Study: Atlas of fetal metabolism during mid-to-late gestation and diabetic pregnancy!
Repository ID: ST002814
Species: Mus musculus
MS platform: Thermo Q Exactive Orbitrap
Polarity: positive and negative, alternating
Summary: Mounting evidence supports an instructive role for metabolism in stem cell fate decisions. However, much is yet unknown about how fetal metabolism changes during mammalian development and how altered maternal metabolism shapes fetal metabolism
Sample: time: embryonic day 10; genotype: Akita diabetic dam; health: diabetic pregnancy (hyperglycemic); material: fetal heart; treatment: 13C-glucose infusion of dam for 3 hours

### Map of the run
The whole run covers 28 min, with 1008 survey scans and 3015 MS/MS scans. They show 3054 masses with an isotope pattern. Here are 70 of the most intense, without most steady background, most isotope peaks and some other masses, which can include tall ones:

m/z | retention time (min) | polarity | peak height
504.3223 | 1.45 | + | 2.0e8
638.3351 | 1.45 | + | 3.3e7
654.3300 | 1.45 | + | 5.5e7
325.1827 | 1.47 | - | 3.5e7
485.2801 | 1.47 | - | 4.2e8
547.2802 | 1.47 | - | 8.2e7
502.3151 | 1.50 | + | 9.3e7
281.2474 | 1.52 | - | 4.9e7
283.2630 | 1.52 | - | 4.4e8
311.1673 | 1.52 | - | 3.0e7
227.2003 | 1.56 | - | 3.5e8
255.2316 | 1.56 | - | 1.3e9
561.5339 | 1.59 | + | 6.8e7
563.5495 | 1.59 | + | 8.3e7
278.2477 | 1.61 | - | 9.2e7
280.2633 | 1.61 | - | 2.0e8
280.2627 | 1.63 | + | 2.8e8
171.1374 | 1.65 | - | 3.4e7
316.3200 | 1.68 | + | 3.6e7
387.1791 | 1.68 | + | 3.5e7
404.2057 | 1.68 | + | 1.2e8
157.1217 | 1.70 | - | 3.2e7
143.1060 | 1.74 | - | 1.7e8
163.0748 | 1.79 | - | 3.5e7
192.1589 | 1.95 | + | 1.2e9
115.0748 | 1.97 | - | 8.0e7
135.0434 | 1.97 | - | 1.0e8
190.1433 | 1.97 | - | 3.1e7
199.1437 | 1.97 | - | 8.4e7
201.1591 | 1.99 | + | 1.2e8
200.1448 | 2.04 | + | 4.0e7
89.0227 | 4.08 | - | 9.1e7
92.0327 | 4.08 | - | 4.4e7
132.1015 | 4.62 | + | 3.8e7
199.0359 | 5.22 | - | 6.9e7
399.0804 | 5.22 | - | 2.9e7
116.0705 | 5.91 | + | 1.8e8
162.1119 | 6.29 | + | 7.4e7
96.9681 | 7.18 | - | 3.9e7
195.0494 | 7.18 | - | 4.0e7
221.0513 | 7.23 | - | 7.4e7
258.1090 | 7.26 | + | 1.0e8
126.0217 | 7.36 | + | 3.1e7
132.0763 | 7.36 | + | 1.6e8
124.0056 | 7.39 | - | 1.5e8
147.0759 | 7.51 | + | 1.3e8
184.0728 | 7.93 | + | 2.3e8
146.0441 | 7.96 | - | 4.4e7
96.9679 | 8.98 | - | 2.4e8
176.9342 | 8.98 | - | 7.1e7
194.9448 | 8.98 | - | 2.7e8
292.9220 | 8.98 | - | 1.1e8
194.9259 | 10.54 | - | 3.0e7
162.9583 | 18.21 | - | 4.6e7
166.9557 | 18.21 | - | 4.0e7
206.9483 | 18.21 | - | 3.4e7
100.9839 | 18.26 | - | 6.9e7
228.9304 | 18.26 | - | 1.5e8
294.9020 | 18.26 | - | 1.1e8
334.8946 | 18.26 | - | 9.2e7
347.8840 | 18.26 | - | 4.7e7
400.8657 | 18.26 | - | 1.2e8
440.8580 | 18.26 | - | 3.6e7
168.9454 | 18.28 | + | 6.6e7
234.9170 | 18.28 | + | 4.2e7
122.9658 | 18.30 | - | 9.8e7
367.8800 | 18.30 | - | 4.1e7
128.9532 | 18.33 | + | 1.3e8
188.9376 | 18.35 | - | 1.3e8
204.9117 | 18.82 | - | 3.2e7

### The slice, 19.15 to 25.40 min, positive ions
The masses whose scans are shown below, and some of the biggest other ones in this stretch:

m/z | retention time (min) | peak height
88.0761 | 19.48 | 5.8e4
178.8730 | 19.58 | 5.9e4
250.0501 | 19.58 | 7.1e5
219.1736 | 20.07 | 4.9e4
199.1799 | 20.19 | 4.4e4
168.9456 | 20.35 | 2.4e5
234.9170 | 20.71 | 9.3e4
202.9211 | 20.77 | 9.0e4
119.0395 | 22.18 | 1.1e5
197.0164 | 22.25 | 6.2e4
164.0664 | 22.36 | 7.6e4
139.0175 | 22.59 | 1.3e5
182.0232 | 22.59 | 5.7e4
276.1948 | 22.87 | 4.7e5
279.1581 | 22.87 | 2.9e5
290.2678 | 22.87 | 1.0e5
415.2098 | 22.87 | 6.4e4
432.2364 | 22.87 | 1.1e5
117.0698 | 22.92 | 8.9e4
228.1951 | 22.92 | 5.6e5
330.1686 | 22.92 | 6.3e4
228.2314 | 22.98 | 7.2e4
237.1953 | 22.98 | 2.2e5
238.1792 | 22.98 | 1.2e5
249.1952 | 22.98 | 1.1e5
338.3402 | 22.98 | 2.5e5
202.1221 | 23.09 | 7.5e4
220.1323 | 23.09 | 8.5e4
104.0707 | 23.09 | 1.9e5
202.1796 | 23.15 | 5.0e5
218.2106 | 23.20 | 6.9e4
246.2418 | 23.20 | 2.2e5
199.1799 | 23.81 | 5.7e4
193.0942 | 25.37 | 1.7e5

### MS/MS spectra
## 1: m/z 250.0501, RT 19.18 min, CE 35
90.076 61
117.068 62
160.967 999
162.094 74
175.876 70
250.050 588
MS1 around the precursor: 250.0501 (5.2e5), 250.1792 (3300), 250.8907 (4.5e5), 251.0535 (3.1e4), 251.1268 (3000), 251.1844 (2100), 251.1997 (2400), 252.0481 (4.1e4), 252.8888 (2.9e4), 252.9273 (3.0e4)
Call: Composition C7H17KNO4S+; not identified further. Another ion of the same compound would help confirm this. Confidence 0.96.
Fragment ions:
  160.967: C3H6KO3S+ loss of C4H11NO
  250.050: C7H17KNO4S+ precursor

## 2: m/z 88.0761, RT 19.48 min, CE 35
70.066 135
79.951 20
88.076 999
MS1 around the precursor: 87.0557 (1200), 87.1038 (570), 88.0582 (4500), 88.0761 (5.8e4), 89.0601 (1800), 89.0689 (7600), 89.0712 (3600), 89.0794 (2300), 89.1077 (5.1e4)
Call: Composition C4H10NO+; not identified further. Confidence 0.92.
Fragment ions:
  70.066: C4H8N+ loss of H2O
  88.076: C4H10NO+ precursor
Ranked candidates for C4H9NO [M+H]+:
  2-(1-Aziridinyl)ethanol, OCCN1CC1 0.06
  (1-methylaziridin-2-yl)methanol, CN1CC1CO 0.04
  3-aminobut-3-en-2-ol, C=C(N)C(C)O 0.03
  not listed 0.87

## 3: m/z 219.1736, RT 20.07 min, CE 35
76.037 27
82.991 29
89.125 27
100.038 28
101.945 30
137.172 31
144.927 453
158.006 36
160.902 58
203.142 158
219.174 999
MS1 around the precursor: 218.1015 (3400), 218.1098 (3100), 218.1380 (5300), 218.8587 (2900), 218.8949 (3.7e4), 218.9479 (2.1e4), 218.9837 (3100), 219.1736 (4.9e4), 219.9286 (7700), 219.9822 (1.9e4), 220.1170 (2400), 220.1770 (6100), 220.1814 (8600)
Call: Tentative composition C15H23O+. The spectrum may be mixed.

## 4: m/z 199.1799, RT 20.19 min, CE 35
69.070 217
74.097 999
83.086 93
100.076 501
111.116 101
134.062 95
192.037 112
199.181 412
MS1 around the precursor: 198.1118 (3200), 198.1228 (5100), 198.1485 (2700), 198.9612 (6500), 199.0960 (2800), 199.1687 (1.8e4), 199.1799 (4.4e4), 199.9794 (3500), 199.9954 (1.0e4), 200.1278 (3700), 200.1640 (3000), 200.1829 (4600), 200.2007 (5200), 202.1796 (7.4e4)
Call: C11H23N2O+; most likely C11H22N2O as [M+H]+. No structure assigned. Confidence 0.90.
Fragment ions:
  69.070: C5H9+ loss of C6H14N2O
  74.097: C4H12N+ loss of C7H11NO
  83.086: C6H11+ loss of C5H12N2O
  100.076: C5H10NO+ loss of C6H13N
  111.116: C8H15+ loss of C3H8N2O
  199.181: C11H23N2O+ precursor
Ranked candidates for C11H22N2O [M+H]+:
  3-cyclohexyl-1,1-diethylurea, CCN(CC)C(=O)NC1CCCCC1 0.11
  not listed 0.89

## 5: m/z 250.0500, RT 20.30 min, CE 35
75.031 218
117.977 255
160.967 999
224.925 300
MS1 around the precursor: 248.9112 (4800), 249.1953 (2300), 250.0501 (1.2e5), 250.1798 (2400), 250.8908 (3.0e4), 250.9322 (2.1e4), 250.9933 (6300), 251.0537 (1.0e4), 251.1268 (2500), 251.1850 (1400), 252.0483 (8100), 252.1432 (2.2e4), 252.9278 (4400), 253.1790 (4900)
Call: Composition C7H17KNO4S+; not identified further. Another ion of the same compound would help confirm this. Confidence 0.97.
Fragment ions:
  160.967: C3H6KO3S+ loss of C4H11NO

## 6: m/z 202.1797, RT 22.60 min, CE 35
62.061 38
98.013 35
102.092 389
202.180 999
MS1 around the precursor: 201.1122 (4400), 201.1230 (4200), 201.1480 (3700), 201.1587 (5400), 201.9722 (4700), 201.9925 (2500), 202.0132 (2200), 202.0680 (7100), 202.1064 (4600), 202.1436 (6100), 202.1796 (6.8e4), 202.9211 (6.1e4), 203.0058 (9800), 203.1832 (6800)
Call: Composition C11H24NO2+; not identified further. Confidence 0.98.
Fragment ions:
  62.061: C2H8NO+ loss of C9H16O
  102.092: C5H12NO+ loss of C6H12O
  202.180: C11H24NO2+ precursor
Ranked candidates for C11H23NO2 [M+H]+:
  4-Hydroxy-1-(2-hydroxyethyl)-2,2,6,6-tetramethylpiperidine, CC1(C)CC(O)CC(C)(C)N1CCO 0.24
  not listed 0.76

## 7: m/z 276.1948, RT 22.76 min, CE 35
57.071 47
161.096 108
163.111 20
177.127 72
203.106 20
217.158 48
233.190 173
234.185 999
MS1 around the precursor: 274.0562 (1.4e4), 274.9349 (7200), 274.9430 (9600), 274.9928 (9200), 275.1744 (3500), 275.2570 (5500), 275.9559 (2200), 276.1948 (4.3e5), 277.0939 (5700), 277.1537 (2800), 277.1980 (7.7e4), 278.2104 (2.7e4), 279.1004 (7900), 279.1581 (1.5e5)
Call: Composition C17H26NO2+; not identified further. Confidence 0.93.
Fragment ions:
  57.071: C4H9+
  161.096: C11H13O+ loss of C6H13NO
  177.127: C12H17O+ loss of C5H9NO
  217.158: C15H21O+ loss of C2H5NO
  233.190: C16H25O+ loss of HNCO
  234.185: C15H24NO+ loss of C2H2O
Ranked candidates for C17H25NO2 [M+H]+:
  CC(C)(C)c1cc(C2CC(=O)N2)cc(C(C)(C)C)c1O (in silico) 0.10
  3-(3,5-ditert-butyl-2-hydroxyphenyl)prop-2-enamide, CC(C)(C)c1cc(C=CC(N)=O)c(O)c(C(C)(C)C)c1 0.03
  not listed 0.87

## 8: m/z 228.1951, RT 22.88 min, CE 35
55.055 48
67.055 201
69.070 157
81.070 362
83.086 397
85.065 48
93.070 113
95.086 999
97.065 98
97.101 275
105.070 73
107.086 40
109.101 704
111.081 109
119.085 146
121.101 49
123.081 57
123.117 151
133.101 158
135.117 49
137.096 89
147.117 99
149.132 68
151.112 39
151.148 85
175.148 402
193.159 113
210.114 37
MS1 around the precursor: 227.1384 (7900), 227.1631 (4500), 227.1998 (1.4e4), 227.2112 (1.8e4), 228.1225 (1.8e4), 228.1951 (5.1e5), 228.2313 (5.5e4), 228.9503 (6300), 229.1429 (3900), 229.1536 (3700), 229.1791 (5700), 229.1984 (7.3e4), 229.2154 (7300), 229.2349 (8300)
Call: Composition C13H26NO2+; not identified further. Confidence 1.00. Likely class: Fatty Acyls.
Fragment ions:
  55.055: C4H7+ loss of C9H19NO2
  67.055: C5H7+ loss of C8H19NO2
  69.070: C5H9+ loss of C8H17NO2
  81.070: C6H9+ loss of C7H17NO2
  83.086: C6H11+ loss of C7H15NO2
  85.065: C5H9O+ loss of C8H17NO
  93.070: C7H9+
  95.086: C7H11+ loss of C6H15NO2
  97.065: C6H9O+ loss of C7H17NO
  97.101: C7H13+ loss of C6H13NO2
  105.070: C8H9+
  109.101: C8H13+ loss of C5H13NO2
  111.081: C7H11O+ loss of C6H15NO
  119.085: C9H11+
  121.101: C9H13+
  123.081: C8H11O+
  123.117: C9H15+ loss of C4H11NO2
  133.101: C10H13+
  135.117: C10H15+
  147.117: C11H15+
  149.132: C11H17+
  151.148: C11H19+ loss of C2H7NO2
  175.148: C13H19+ loss of 2 H2O + NH3
  193.159: C13H21O+ loss of H2O + NH3

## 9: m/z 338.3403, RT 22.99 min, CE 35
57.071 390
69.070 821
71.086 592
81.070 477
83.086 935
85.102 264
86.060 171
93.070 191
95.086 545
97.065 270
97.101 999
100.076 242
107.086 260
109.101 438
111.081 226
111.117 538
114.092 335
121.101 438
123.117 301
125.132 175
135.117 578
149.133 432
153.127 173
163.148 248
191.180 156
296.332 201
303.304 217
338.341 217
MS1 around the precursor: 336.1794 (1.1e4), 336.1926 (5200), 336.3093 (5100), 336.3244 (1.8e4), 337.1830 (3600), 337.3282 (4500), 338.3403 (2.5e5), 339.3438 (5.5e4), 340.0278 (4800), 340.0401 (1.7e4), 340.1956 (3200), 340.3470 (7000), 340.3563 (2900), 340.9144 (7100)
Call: FA 22:1 amide, C22H43NO, [M+H]+ (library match).
Fragment ions:
  57.071: C4H9+
  69.070: C5H9+
  71.086: C5H11+
  81.070: C6H9+
  83.086: C6H11+
  85.102: C6H13+
  86.060: C4H8NO+
  93.070: C7H9+
  95.086: C7H11+
  97.065: C6H9O+
  97.101: C7H13+
  100.076: C5H10NO+
  107.086: C8H11+
  109.101: C8H13+
  111.081: C7H11O+
  111.117: C8H15+
  114.092: C6H12NO+
  121.101: C9H13+
  123.117: C9H15+
  125.132: C9H17+
  135.117: C10H15+
  149.133: C11H17+
  153.127: C10H17O+ loss of C12H27N
  163.148: C12H19+
  303.304: C22H39+ loss of H2O + NH3
  338.341: C22H44NO+ precursor

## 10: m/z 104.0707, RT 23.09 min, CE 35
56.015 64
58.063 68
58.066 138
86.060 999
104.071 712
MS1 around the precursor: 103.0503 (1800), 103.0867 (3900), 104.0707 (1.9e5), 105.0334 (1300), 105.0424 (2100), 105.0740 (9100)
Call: Composition C4H10NO2+; not identified further. Confidence 0.91.
Fragment ions:
  58.066: C3H8N+ loss of CH2O2
  86.060: C4H8NO+ loss of H2O
  104.071: C4H10NO2+ precursor
Ranked candidates for C4H9NO2 [M+H]+:
  HBA, CC(O)CC(N)=O 0.12
  3-amino-2-hydroxybutanal, CC(N)C(O)C=O 0.07
  not listed 0.81

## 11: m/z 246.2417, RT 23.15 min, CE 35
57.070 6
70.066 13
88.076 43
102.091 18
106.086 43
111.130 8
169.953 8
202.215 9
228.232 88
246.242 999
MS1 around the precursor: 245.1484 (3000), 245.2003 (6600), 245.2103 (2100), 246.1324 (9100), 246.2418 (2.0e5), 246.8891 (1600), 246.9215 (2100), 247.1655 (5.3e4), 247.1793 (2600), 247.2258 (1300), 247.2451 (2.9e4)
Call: Composition C14H32NO2+; not identified further. Confidence 1.00.
Fragment ions:
  57.070: C4H9+ loss of C10H23NO2
  228.232: C14H30NO+ loss of H2O
  246.242: C14H32NO2+ precursor

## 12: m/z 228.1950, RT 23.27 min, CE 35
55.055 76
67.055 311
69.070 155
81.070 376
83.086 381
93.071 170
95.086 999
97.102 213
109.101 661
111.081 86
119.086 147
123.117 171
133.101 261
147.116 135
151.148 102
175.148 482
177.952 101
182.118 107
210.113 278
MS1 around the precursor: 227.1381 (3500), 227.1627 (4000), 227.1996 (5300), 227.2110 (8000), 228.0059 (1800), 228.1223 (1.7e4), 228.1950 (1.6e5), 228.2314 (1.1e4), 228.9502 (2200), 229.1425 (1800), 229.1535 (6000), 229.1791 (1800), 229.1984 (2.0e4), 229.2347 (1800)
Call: Composition C13H26NO2+; not identified further. Confidence 1.00.
Fragment ions:
  55.055: C4H7+ loss of C9H19NO2
  67.055: C5H7+ loss of C8H19NO2
  69.070: C5H9+ loss of C8H17NO2
  81.070: C6H9+ loss of C7H17NO2
  83.086: C6H11+ loss of C7H15NO2
  93.071: C7H9+
  95.086: C7H11+ loss of C6H15NO2
  97.102: C7H13+ loss of C6H13NO2
  109.101: C8H13+ loss of C5H13NO2
  111.081: C7H11O+ loss of C6H15NO
  119.086: C9H11+
  123.117: C9H15+ loss of C4H11NO2
  133.101: C10H13+
  147.116: C11H15+
  151.148: C11H19+ loss of C2H7NO2
  175.148: C13H19+ loss of 2 H2O + NH3

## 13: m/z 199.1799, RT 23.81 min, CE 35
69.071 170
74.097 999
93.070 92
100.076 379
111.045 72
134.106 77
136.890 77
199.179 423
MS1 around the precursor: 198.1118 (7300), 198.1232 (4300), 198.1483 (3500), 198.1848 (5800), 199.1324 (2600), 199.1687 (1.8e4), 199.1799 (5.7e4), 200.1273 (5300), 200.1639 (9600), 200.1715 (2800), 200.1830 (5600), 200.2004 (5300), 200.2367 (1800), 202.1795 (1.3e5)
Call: C11H23N2O+; most likely C11H22N2O as [M+H]+. No structure assigned. Confidence 0.93.
Fragment ions:
  69.071: C5H9+ loss of C6H14N2O
  74.097: C4H12N+ loss of C7H11NO
  93.070: C7H9+
  100.076: C5H10NO+ loss of C6H13N
  199.179: C11H23N2O+ precursor
Ranked candidates for C11H22N2O [M+H]+:
  3-cyclohexyl-1,1-diethylurea, CCN(CC)C(=O)NC1CCCCC1 0.20
  not listed 0.80

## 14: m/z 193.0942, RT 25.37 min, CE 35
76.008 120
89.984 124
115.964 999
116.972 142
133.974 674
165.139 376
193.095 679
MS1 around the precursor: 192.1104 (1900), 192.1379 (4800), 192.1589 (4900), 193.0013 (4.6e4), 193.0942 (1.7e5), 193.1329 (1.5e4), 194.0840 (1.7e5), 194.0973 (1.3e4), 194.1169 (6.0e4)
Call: Composition C8H14N2NaO2+; not identified further. Another ion of the same compound would help confirm this. Much of the strong signal is not assigned to this ion.

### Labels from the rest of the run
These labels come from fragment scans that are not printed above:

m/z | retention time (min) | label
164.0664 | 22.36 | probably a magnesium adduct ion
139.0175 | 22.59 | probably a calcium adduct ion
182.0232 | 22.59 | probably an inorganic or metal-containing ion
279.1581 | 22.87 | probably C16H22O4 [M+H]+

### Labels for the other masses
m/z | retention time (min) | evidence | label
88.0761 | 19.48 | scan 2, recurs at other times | C4H10NO+ (perhaps background, or a peak's tail)
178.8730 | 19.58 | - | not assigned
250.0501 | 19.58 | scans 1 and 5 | probably C7H17KNO4S+
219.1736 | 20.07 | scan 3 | tentatively C15H23O+ (the spectrum may be mixed)
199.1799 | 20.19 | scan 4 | probably C11H22N2O [M+H]+
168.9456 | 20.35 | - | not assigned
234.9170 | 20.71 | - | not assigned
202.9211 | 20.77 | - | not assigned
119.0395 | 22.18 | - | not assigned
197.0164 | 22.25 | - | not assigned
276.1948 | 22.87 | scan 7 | C17H26NO2+
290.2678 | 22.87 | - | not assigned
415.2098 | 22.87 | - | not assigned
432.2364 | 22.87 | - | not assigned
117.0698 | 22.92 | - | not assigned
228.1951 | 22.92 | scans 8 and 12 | C13H26NO2+
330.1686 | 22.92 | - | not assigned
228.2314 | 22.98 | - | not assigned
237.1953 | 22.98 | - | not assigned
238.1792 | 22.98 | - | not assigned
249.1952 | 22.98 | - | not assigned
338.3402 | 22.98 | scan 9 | putatively FA 22:1 amide, C22H43NO [M+H]+, usually a lab contaminant
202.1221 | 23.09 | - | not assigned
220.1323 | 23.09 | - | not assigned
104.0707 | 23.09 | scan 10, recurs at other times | C4H10NO2+ (perhaps background, or a peak's tail)
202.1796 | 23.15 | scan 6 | C11H24NO2+
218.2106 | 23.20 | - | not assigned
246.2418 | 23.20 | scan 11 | C14H32NO2+
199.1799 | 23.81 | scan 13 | probably C11H22N2O [M+H]+
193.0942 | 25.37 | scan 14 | probably C8H14N2NaO2+ (the spectrum may be mixed)